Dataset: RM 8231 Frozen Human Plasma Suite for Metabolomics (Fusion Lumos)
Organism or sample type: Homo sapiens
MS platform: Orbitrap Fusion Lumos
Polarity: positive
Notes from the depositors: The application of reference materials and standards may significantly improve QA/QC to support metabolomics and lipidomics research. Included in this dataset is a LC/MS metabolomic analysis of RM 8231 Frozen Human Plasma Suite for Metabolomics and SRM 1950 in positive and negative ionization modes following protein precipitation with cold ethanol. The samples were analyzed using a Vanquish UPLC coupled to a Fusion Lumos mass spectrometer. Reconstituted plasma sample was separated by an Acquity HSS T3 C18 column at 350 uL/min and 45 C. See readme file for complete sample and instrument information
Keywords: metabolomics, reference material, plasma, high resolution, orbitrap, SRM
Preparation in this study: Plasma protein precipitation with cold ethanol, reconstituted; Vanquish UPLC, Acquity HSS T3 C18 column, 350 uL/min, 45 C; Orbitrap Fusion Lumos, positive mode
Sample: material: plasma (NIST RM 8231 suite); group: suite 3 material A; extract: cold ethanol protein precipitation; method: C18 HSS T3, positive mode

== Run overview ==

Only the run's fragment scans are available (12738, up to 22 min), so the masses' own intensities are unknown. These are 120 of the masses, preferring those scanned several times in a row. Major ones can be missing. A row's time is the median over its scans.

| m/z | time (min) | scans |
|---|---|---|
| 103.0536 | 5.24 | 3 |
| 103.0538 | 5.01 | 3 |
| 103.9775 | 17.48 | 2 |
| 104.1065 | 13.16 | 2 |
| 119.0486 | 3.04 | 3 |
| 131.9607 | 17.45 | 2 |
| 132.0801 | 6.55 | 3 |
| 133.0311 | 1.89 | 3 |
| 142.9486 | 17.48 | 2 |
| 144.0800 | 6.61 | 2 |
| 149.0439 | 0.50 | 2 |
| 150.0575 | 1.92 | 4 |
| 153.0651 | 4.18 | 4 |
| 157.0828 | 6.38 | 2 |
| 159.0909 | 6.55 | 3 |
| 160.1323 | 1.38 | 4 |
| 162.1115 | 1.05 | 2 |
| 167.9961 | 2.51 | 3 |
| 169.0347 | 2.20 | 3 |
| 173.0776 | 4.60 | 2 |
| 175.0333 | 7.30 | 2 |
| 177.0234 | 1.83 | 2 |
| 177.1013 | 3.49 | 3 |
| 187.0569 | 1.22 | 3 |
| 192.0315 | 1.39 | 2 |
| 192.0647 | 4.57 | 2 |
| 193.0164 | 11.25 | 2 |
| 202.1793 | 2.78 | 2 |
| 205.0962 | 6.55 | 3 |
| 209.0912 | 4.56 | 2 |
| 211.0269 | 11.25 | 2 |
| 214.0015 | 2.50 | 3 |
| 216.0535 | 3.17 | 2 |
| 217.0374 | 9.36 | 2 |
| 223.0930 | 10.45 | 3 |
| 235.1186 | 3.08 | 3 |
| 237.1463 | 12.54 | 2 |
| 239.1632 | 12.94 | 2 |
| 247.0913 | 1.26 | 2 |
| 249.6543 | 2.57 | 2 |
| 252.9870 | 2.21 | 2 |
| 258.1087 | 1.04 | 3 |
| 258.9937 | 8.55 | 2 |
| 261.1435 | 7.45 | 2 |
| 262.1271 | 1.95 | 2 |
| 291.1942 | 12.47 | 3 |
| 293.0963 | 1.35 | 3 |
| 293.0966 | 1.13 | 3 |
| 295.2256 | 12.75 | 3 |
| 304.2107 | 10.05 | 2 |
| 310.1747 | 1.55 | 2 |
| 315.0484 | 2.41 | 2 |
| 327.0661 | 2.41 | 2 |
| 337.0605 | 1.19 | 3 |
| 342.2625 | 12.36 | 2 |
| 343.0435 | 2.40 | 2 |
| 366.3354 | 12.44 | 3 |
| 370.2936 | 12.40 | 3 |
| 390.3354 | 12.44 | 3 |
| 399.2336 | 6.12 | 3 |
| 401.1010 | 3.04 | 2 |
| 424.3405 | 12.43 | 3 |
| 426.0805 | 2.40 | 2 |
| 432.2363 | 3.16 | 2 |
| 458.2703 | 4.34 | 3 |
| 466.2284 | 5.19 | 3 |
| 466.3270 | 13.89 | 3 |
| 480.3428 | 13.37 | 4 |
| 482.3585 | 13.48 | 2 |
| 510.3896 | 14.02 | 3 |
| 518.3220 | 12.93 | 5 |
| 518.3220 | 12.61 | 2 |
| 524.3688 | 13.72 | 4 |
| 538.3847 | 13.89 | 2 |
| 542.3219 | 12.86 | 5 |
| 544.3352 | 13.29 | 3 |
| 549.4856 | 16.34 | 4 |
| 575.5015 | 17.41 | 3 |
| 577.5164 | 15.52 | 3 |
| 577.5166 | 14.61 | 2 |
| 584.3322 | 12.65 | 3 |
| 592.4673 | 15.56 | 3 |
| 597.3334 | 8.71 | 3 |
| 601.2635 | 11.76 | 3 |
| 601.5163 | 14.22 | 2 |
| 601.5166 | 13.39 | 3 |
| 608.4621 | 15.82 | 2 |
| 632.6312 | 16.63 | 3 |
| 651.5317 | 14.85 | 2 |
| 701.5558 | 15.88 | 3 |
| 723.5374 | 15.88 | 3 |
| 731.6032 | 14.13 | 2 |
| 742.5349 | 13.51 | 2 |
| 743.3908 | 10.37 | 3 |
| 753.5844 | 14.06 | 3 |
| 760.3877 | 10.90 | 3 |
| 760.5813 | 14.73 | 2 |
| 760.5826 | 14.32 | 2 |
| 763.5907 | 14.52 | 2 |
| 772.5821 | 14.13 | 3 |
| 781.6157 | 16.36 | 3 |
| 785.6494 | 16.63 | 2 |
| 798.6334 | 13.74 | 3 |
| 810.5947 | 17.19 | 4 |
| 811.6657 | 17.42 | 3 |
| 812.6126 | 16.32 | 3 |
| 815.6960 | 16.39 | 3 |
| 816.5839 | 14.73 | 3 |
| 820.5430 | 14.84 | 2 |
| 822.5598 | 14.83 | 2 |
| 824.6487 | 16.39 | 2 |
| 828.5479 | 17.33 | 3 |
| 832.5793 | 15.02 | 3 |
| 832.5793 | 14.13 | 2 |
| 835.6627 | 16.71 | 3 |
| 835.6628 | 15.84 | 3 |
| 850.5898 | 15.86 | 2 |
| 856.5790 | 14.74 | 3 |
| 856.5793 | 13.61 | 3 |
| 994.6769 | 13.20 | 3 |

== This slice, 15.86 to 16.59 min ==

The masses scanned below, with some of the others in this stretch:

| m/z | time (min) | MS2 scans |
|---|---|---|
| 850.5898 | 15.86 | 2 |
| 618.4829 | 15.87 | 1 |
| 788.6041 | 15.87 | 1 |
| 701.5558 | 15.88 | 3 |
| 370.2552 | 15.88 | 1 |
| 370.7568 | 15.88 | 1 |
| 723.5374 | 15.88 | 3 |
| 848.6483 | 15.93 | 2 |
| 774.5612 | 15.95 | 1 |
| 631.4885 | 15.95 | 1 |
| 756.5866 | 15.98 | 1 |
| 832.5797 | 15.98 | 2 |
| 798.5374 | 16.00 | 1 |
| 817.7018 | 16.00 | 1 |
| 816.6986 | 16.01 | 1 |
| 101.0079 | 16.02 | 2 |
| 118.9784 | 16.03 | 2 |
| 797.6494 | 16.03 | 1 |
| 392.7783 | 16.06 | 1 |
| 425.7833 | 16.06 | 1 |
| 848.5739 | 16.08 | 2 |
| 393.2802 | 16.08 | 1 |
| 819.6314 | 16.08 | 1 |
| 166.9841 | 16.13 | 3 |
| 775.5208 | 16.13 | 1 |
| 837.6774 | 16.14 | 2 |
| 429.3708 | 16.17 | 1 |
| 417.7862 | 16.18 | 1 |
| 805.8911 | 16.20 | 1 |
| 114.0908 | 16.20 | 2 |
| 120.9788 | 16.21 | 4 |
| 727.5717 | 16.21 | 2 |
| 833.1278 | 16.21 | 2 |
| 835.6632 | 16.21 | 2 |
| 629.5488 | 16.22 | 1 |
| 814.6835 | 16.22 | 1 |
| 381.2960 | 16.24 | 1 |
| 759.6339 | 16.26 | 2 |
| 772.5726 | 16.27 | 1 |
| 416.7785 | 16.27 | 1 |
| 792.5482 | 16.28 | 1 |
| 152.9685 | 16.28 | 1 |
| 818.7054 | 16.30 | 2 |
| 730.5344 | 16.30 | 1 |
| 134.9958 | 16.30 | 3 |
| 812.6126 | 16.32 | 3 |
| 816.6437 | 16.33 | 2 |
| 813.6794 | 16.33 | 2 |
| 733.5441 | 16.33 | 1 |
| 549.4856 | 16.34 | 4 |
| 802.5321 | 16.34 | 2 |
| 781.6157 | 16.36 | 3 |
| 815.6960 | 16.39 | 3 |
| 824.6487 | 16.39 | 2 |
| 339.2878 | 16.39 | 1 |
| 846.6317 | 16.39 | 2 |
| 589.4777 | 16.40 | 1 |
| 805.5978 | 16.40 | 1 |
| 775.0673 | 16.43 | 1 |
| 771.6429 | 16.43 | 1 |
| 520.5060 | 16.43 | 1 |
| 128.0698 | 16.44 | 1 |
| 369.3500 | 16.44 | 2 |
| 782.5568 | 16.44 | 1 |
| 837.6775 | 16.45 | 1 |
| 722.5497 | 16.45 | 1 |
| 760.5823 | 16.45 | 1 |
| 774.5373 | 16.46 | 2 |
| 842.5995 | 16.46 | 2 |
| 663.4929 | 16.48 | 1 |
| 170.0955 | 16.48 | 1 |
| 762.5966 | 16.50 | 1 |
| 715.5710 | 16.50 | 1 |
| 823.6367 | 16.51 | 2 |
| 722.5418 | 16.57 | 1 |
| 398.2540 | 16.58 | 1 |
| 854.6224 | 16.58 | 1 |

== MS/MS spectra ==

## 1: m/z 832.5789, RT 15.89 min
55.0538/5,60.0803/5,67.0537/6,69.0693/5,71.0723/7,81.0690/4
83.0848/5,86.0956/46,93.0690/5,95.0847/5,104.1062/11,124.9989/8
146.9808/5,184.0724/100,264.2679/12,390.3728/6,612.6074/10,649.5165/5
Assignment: Probably PC 40:7, C48H82NO8P, as [M+H]+.
Peaks: 55.0538 C4H7+; 60.0803 C3H10N+; 67.0537 C5H7+; 69.0693 C5H9+; 83.0848 C6H11+; 86.0956 C5H12N+; 93.0690 C7H9+; 95.0847 C7H11+; 104.1062 C5H14NO+; 124.9989 C2H6O4P+; 184.0724 C5H15NO4P+

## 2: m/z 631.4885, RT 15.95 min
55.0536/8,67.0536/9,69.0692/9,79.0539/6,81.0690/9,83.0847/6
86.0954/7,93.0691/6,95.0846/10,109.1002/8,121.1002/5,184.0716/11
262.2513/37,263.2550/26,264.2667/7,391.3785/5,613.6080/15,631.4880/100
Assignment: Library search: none. No formula scored well. Small ions: 121.1002 C9H13+, 109.1002 C8H13+, 95.0846 C7H11+, 93.0691 C7H9+, 86.0954 C5H12N+, 83.0847 C6H11+, 81.0690 C6H9+, 79.0539 C6H7+, 69.0692 C5H9+, 67.0536 C5H7+, 55.0536 C4H7+.

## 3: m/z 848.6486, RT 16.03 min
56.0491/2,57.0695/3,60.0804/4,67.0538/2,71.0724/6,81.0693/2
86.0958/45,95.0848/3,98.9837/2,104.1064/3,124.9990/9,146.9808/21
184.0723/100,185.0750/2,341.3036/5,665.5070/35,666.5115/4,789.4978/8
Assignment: Ion C50H91NO7P+, likely [M+H]+ of C50H90NO7P; structure open.
Peaks: 86.0958 C5H12N+; 124.9990 C2H6O4P+; 184.0723 C5H15NO4P+; 341.3036 C21H41O3+; 665.5070 C39H72NO5P+•

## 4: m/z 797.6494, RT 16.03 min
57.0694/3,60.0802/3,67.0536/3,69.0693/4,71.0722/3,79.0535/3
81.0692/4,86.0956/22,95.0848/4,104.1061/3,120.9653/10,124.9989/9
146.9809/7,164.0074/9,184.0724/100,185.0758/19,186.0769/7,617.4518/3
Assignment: Probably SM 41:3;O2, C46H89N2O6P, as [M+H]+. A better scan would help confirm this.
Peaks: 81.0692 C6H9+; 86.0956 C5H12N+; 124.9989 C2H6O4P+; 184.0724 C5H15NO4P+

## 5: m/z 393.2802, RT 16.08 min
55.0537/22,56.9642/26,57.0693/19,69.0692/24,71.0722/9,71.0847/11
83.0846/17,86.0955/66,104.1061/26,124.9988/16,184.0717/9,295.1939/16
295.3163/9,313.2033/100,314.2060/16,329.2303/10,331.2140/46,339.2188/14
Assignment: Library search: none. No formula scored well. Small ions: 104.1061 C5H14NO+, 86.0955 C5H12N+, 83.0846 C6H11+, 71.0847 C5H11+, 69.0692 C5H9+, 57.0693 C4H9+, 55.0537 C4H7+.

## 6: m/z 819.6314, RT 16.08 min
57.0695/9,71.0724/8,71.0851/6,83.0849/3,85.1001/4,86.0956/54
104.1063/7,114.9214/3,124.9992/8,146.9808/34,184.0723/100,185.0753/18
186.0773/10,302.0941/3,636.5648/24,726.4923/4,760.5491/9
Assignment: Comes out with scan 4, and together they fit one molecule, C46H89N2O6P, as [M+H]+ there and [M+Na]+ here. That would make the ion C46H89N2NaO6P+.
Peaks: 57.0695 C4H9+; 71.0851 C5H11+; 85.1001 C6H13+; 86.0956 C5H12N+; 104.1063 C5H14NO+; 146.9808 C2H5NaO4P+

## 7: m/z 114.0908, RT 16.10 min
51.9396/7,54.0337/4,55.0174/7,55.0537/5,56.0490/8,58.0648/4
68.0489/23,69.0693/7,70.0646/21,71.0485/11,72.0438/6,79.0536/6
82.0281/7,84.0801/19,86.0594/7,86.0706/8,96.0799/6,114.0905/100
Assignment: Ion C6H12NO+, likely [M+H]+ of C6H11NO; structure open.
Candidates for C6H11NO [M+H]+, with the chance of each: 33% Caprolactam, OC1=NCCCCC1; 5% 2-imino-4-methylpentanal, CC(C)CC(=N)C=O; 5% 2-iminohexanal, CCCCC(=N)C=O; 57% none of these
Peaks: 54.0337 C3H4N+ (loss of C3H8O); 55.0174 C3H3O+ (loss of C3H9N); 55.0537 C4H7+ (loss of C2H5NO); 56.0490 C3H6N+ (loss of C3H6O); 58.0648 C3H8N+ (loss of C3H4O); 68.0489 C4H6N+ (loss of C2H6O); 69.0693 C5H9+ (loss of CH3NO); 70.0646 C4H8N+ (loss of C2H4O); 71.0485 C4H7O+ (loss of C2H5N); 72.0438 C3H6NO+ (loss of C3H6); 79.0536 C6H7+ (loss of H2O + NH3); 84.0801 C5H10N+ (loss of CH2O); 86.0594 C4H8NO+ (loss of C2H4); 96.0799 C6H10N+ (loss of H2O); 114.0905 C6H12NO+ (precursor)

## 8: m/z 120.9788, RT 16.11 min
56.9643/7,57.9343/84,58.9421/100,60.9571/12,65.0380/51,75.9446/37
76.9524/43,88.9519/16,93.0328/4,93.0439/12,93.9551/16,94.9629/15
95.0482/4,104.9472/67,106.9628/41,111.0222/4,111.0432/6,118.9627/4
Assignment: Likely inorganic or metal-containing ion.

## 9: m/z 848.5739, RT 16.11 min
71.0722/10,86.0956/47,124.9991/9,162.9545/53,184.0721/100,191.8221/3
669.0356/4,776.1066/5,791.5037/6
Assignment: Tentatively the lipid PC 40:7;O (C48H82NO9P, [M+H]+). A better scan would help confirm this.
Peaks: 86.0956 C5H12N+; 124.9991 C2H6O4P+; 184.0721 C5H15NO4P+

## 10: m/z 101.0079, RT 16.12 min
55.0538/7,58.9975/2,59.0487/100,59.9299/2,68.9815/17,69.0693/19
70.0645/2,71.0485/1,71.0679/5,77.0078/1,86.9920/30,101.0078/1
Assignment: Reads as magnesium adduct ion (MgC2H5O3+). A better scan would help confirm this.

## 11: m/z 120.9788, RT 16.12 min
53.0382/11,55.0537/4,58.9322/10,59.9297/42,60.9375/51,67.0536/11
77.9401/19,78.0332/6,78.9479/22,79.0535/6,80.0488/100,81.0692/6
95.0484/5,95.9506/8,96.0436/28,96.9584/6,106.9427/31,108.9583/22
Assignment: Likely inorganic or metal-containing ion. A better scan would help confirm this.

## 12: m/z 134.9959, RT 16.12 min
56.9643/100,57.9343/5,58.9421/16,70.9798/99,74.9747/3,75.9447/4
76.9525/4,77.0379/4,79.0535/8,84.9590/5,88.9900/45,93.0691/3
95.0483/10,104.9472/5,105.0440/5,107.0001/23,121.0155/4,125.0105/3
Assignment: Reads as calcium adduct ion (CaC2H7O4+).

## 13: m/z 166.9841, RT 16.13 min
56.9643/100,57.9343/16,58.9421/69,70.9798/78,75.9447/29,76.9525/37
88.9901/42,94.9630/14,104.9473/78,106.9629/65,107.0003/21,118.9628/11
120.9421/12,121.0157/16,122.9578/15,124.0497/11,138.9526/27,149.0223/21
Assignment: Likely inorganic or metal-containing ion.

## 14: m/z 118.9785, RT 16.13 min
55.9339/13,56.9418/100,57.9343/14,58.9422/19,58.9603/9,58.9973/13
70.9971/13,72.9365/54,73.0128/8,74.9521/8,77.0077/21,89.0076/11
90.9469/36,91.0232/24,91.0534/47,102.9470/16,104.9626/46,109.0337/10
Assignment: Reads as iron adduct ion (FeC2H7O2+).

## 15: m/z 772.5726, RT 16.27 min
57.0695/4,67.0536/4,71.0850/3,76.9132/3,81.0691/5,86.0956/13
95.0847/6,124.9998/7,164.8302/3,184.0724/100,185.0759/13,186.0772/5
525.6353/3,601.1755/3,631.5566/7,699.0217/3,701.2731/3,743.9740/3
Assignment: Ion formula probably C43H81NO8P+. What was isolated is the M+2 isotope of that ion.

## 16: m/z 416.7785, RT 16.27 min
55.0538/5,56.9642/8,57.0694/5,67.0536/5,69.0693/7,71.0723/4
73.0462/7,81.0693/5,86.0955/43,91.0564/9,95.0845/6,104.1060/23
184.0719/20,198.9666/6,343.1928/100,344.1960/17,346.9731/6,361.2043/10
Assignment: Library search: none. No formula scored well. Small ions: 104.1060 C5H14NO+, 95.0845 C7H11+, 86.0955 C5H12N+, 69.0693 C5H9+.

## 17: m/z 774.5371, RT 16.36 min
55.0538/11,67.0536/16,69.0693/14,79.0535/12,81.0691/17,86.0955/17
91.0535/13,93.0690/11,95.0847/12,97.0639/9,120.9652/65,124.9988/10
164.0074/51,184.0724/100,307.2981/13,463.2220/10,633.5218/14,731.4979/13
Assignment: Ion formula probably C43H78NNaO7P+. Class: Glycerophospholipids.
Peaks: 55.0538 C4H7+; 67.0536 C5H7+; 69.0693 C5H9+; 79.0535 C6H7+; 81.0691 C6H9+; 86.0955 C5H12N+; 91.0535 C7H7+; 93.0690 C7H9+; 95.0847 C7H11+; 97.0639 C6H9O+; 164.0074 C2H8NNaO4P+; 307.2981 C21H39O+; 633.5218 C39H72NO3P+•

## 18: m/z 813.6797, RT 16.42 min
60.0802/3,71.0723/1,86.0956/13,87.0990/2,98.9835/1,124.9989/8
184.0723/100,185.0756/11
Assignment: [M+H]+ of SM 42:2;O2, C47H93N2O6P (rule-based lipid annotation).
Peaks: 86.0956 C5H12N+; 124.9989 C2H6O4P+; 184.0723 C5H15NO4P+

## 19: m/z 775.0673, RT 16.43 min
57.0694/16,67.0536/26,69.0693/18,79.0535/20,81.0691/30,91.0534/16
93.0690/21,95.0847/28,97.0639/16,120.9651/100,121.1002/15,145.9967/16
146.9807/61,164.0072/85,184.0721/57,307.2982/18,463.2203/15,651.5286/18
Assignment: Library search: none. No formula scored well. Small ions: 121.1002 C9H13+, 97.0639 C6H9O+, 95.0847 C7H11+, 93.0690 C7H9+, 91.0534 C7H7+, 81.0691 C6H9+, 79.0535 C6H7+, 69.0693 C5H9+, 67.0536 C5H7+, 57.0694 C4H9+.

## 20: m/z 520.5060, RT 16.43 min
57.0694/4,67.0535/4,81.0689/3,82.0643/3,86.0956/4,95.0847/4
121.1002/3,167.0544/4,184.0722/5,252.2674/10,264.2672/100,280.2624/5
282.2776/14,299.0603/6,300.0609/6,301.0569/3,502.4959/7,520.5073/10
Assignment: Fragments are those of a ceramide. Mass fits Cer 18:1;O2/16:0, C34H67NO3, as [M+H-H2O]+. Double-bond positions are not determined.
Peaks: 252.2674 C17H34N+; 264.2672 C18H34N+; 282.2776 C18H36NO+; 502.4959 C34H64NO+ (loss of H2O); 520.5073 C34H66NO2+ (precursor)

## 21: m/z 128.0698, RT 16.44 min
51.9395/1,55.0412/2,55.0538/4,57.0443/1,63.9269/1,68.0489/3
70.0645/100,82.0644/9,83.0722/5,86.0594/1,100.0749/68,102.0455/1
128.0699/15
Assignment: Ion formula C6H10NO2+; adduct and structure open.
Candidates for C6H9NO2 [M+H]+, with the chance of each: 21% 5,6,7,7a-tetrahydro-3H-pyrrolo[1,2-c][1,3]oxazol-1-one, O=C1OCN2CCCC12; 79% none of these
Peaks: 55.0538 C4H7+ (loss of C2H3NO2); 70.0645 C4H8N+ (loss of C2H2O2); 82.0644 C5H8N+ (loss of CH2O2); 100.0749 C5H10NO+ (loss of CO); 128.0699 C6H10NO2+ (precursor)

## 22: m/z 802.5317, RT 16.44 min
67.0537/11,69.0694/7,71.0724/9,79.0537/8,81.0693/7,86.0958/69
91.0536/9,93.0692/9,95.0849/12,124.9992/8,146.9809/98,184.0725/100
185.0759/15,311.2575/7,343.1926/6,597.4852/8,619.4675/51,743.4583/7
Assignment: Ion formula C44H78NNaO8P+; adduct and structure open. Class: Glycerophospholipids.
Peaks: 67.0537 C5H7+; 69.0694 C5H9+; 79.0537 C6H7+; 81.0693 C6H9+; 86.0958 C5H12N+; 91.0536 C7H7+; 93.0692 C7H9+; 95.0849 C7H11+; 146.9809 C2H5NaO4P+; 619.4675 C41H63O4+; 743.4583 C41H69NaO8P+ (loss of C3H9N)

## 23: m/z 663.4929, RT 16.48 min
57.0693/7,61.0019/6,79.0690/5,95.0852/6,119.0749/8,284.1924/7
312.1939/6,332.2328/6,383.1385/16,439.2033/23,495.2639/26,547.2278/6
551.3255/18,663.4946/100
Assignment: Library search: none. No formula scored well. Small ions: 95.0852 C7H11+, 57.0693 C4H9+.

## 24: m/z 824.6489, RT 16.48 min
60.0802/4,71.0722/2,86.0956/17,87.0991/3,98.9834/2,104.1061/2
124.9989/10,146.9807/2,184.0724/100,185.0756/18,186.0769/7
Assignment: Ion C48H91NO7P+, likely [M+H]+ of C48H90NO7P; structure open. Class: Glycerophospholipids.
Peaks: 86.0956 C5H12N+; 124.9989 C2H6O4P+; 184.0724 C5H15NO4P+

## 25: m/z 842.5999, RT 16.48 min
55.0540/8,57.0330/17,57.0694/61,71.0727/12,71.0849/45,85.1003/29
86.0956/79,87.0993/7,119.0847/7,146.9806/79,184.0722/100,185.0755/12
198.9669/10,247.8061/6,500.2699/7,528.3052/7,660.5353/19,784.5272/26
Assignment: Ion formula C48H86NNaO7P+; adduct and structure open. Another ion of the same compound would help confirm this.
Peaks: 55.0540 C4H7+; 57.0330 C3H5O+; 57.0694 C4H9+; 71.0849 C5H11+; 85.1003 C6H13+; 86.0956 C5H12N+; 119.0847 C9H11+; 146.9806 C2H5NaO4P+; 500.2699 C23H44NNaO7P+; 528.3052 C27H47NO7P+

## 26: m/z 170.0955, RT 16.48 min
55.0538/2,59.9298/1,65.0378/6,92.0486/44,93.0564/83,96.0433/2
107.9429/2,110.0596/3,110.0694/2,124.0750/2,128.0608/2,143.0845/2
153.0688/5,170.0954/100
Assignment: Ion formula C12H12N+; adduct and structure open. Class: Benzene and substituted derivatives.
Peaks: 65.0378 C5H5+; 92.0486 C6H6N+ (loss of C6H6); 93.0564 C6H7N+•; 153.0688 C12H9+ (loss of NH3); 170.0954 C12H12N+ (precursor)

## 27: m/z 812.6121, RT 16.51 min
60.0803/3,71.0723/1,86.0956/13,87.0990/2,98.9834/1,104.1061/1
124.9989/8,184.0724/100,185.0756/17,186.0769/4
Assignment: phosphatidylcholine; PC 38:3; C46H86NO8P; [M+H]+. Sum composition; the individual chains are not resolved.
Peaks: 86.0956 C5H12N+; 124.9989 C2H6O4P+; 184.0724 C5H15NO4P+

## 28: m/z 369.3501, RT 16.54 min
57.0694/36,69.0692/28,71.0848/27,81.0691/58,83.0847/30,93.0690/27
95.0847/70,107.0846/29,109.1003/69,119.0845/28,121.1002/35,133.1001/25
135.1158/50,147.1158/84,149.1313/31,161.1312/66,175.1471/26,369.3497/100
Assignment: Ion formula C27H45+; adduct and structure open. Class: Steroids and steroid derivatives.
Peaks: 57.0694 C4H9+; 69.0692 C5H9+; 71.0848 C5H11+; 81.0691 C6H9+; 83.0847 C6H11+; 93.0690 C7H9+; 95.0847 C7H11+; 107.0846 C8H11+; 109.1003 C8H13+; 119.0845 C9H11+; 121.1002 C9H13+; 133.1001 C10H13+; 135.1158 C10H15+; 147.1158 C11H15+; 149.1313 C11H17+; 161.1312 C12H17+; 175.1471 C13H19+; 369.3497 C27H45+ (precursor)

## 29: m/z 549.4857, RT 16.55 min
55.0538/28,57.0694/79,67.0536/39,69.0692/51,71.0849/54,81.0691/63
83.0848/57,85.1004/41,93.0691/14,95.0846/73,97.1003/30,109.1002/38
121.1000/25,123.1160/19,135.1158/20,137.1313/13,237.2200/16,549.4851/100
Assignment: Ion C35H65O4+, likely [M+H-H2O]+ of C35H66O5; structure open. Class: Glycerolipids.
Peaks: 55.0538 C4H7+; 57.0694 C4H9+; 67.0536 C5H7+; 69.0692 C5H9+; 71.0849 C5H11+; 81.0691 C6H9+; 83.0848 C6H11+; 85.1004 C6H13+; 93.0691 C7H9+; 95.0846 C7H11+; 97.1003 C7H13+; 109.1002 C8H13+; 121.1000 C9H13+; 123.1160 C9H15+; 135.1158 C10H15+; 137.1313 C10H17+; 237.2200 C16H29O+; 549.4851 C35H65O4+ (precursor)

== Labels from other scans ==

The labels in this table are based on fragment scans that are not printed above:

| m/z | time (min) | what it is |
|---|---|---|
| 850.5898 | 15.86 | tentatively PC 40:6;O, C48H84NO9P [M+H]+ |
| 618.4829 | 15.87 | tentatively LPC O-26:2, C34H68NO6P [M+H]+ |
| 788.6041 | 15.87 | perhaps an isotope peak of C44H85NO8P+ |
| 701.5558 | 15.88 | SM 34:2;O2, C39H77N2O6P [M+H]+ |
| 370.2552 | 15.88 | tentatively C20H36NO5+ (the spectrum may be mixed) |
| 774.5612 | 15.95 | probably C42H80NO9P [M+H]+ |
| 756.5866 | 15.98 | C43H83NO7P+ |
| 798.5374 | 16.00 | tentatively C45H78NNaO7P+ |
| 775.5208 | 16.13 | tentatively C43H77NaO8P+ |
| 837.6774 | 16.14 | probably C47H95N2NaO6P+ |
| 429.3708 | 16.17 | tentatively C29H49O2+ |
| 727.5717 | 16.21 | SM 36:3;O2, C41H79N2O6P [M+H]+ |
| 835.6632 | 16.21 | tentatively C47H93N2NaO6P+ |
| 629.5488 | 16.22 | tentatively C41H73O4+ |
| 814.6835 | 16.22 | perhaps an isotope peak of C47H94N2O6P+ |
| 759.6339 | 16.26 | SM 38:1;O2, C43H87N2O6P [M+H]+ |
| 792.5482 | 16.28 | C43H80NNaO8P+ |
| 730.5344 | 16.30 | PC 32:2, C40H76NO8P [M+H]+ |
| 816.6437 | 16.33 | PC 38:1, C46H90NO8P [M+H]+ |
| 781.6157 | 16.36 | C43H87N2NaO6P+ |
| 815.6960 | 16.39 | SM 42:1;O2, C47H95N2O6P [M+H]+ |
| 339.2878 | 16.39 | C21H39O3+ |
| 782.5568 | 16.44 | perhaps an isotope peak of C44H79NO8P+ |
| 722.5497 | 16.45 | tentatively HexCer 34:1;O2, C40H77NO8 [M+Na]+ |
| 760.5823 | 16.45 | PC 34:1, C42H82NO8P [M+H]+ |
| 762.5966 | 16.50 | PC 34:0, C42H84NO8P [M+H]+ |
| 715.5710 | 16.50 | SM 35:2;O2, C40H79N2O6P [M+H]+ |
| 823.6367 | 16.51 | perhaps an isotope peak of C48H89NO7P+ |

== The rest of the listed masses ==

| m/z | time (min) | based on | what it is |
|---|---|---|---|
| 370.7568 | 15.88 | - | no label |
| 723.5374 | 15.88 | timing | probably [M+Na]+ of the molecule that gives 701.5558 (SM 34:2;O2) |
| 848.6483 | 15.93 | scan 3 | probably C50H90NO7P [M+H]+ |
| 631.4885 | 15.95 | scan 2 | no label |
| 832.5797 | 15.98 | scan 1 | likely PC 40:7, C48H82NO8P [M+H]+ |
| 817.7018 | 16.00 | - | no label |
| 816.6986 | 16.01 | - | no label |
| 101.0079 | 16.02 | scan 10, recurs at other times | probably a magnesium adduct ion (perhaps background, or a peak's tail) |
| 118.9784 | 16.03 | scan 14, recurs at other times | probably an iron adduct ion (perhaps background, or a peak's tail) |
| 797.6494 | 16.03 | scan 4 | likely SM 41:3;O2, C46H89N2O6P [M+H]+ |
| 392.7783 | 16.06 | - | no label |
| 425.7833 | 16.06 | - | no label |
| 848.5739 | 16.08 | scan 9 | tentatively PC 40:7;O, C48H82NO9P [M+H]+ |
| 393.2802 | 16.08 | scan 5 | no label |
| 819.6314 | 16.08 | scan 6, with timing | probably [M+Na]+ of the molecule that gives 797.6494 (likely SM 41:3;O2) |
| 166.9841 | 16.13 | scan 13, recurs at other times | probably an inorganic or metal-containing ion (perhaps background, or a peak's tail) |
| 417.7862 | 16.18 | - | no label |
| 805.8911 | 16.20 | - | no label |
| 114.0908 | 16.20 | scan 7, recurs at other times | probably C6H11NO [M+H]+ (perhaps background, or a peak's tail) |
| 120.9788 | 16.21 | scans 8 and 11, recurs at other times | probably an inorganic or metal-containing ion (perhaps background, or a peak's tail) |
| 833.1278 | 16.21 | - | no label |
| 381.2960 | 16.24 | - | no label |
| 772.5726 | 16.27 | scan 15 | perhaps an isotope peak of C43H81NO8P+ |
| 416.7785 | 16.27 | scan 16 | no label |
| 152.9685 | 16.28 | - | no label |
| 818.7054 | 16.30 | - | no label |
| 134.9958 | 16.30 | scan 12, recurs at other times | probably a calcium adduct ion (perhaps background, or a peak's tail) |
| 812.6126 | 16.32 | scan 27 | PC 38:3, C46H86NO8P [M+H]+ |
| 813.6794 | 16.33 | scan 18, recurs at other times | SM 42:2;O2, C47H93N2O6P [M+H]+ (perhaps background, or a peak's tail) |
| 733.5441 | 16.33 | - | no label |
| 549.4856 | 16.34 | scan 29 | probably C35H66O5 [M+H-H2O]+ |
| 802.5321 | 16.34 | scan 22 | C44H78NNaO8P+ |
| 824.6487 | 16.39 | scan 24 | probably C48H90NO7P [M+H]+ |
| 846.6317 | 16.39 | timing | probably [M+Na]+ of the molecule that gives 824.6487 (C48H90NO7P) |
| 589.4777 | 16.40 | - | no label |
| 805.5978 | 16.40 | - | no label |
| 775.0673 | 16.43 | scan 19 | no label |
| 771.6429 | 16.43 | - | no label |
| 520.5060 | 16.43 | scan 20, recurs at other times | Cer 18:1;O2/16:0, C34H67NO3 [M+H-H2O]+ (perhaps background, or a peak's tail) |
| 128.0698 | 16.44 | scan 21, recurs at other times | C6H10NO2+ (perhaps background, or a peak's tail) |
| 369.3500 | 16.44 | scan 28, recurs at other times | C27H45+ (perhaps background, or a peak's tail) |
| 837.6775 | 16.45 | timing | probably [M+Na]+ of the molecule that gives 815.6960 (SM 42:1;O2) |
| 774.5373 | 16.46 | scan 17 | tentatively C43H78NNaO7P+ |
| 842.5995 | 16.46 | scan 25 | probably C48H86NNaO7P+ |
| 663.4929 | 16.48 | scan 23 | no label |
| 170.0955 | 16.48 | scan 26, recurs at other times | C12H12N+ (perhaps background, or a peak's tail) |
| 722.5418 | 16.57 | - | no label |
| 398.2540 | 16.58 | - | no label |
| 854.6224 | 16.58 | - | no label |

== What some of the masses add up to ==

- At 15.88 min, 2 masses probably come from one molecule, SM 34:2;O2 (C39H77N2O6P): 701.5558 [M+H]+ and 723.5374 [M+Na]+.
- At 16.03 min, 2 masses probably come from one molecule, likely SM 41:3;O2 (C46H89N2O6P): 797.6494 [M+H]+ and 819.6314 [M+Na]+.
- At 16.39 min, 2 masses probably come from one molecule, SM 42:1;O2 (C47H95N2O6P): 815.6960 [M+H]+ and 837.6775 [M+Na]+.
- At 16.39 min, 2 masses probably come from one molecule, C48H90NO7P: 824.6487 [M+H]+ and 846.6317 [M+Na]+.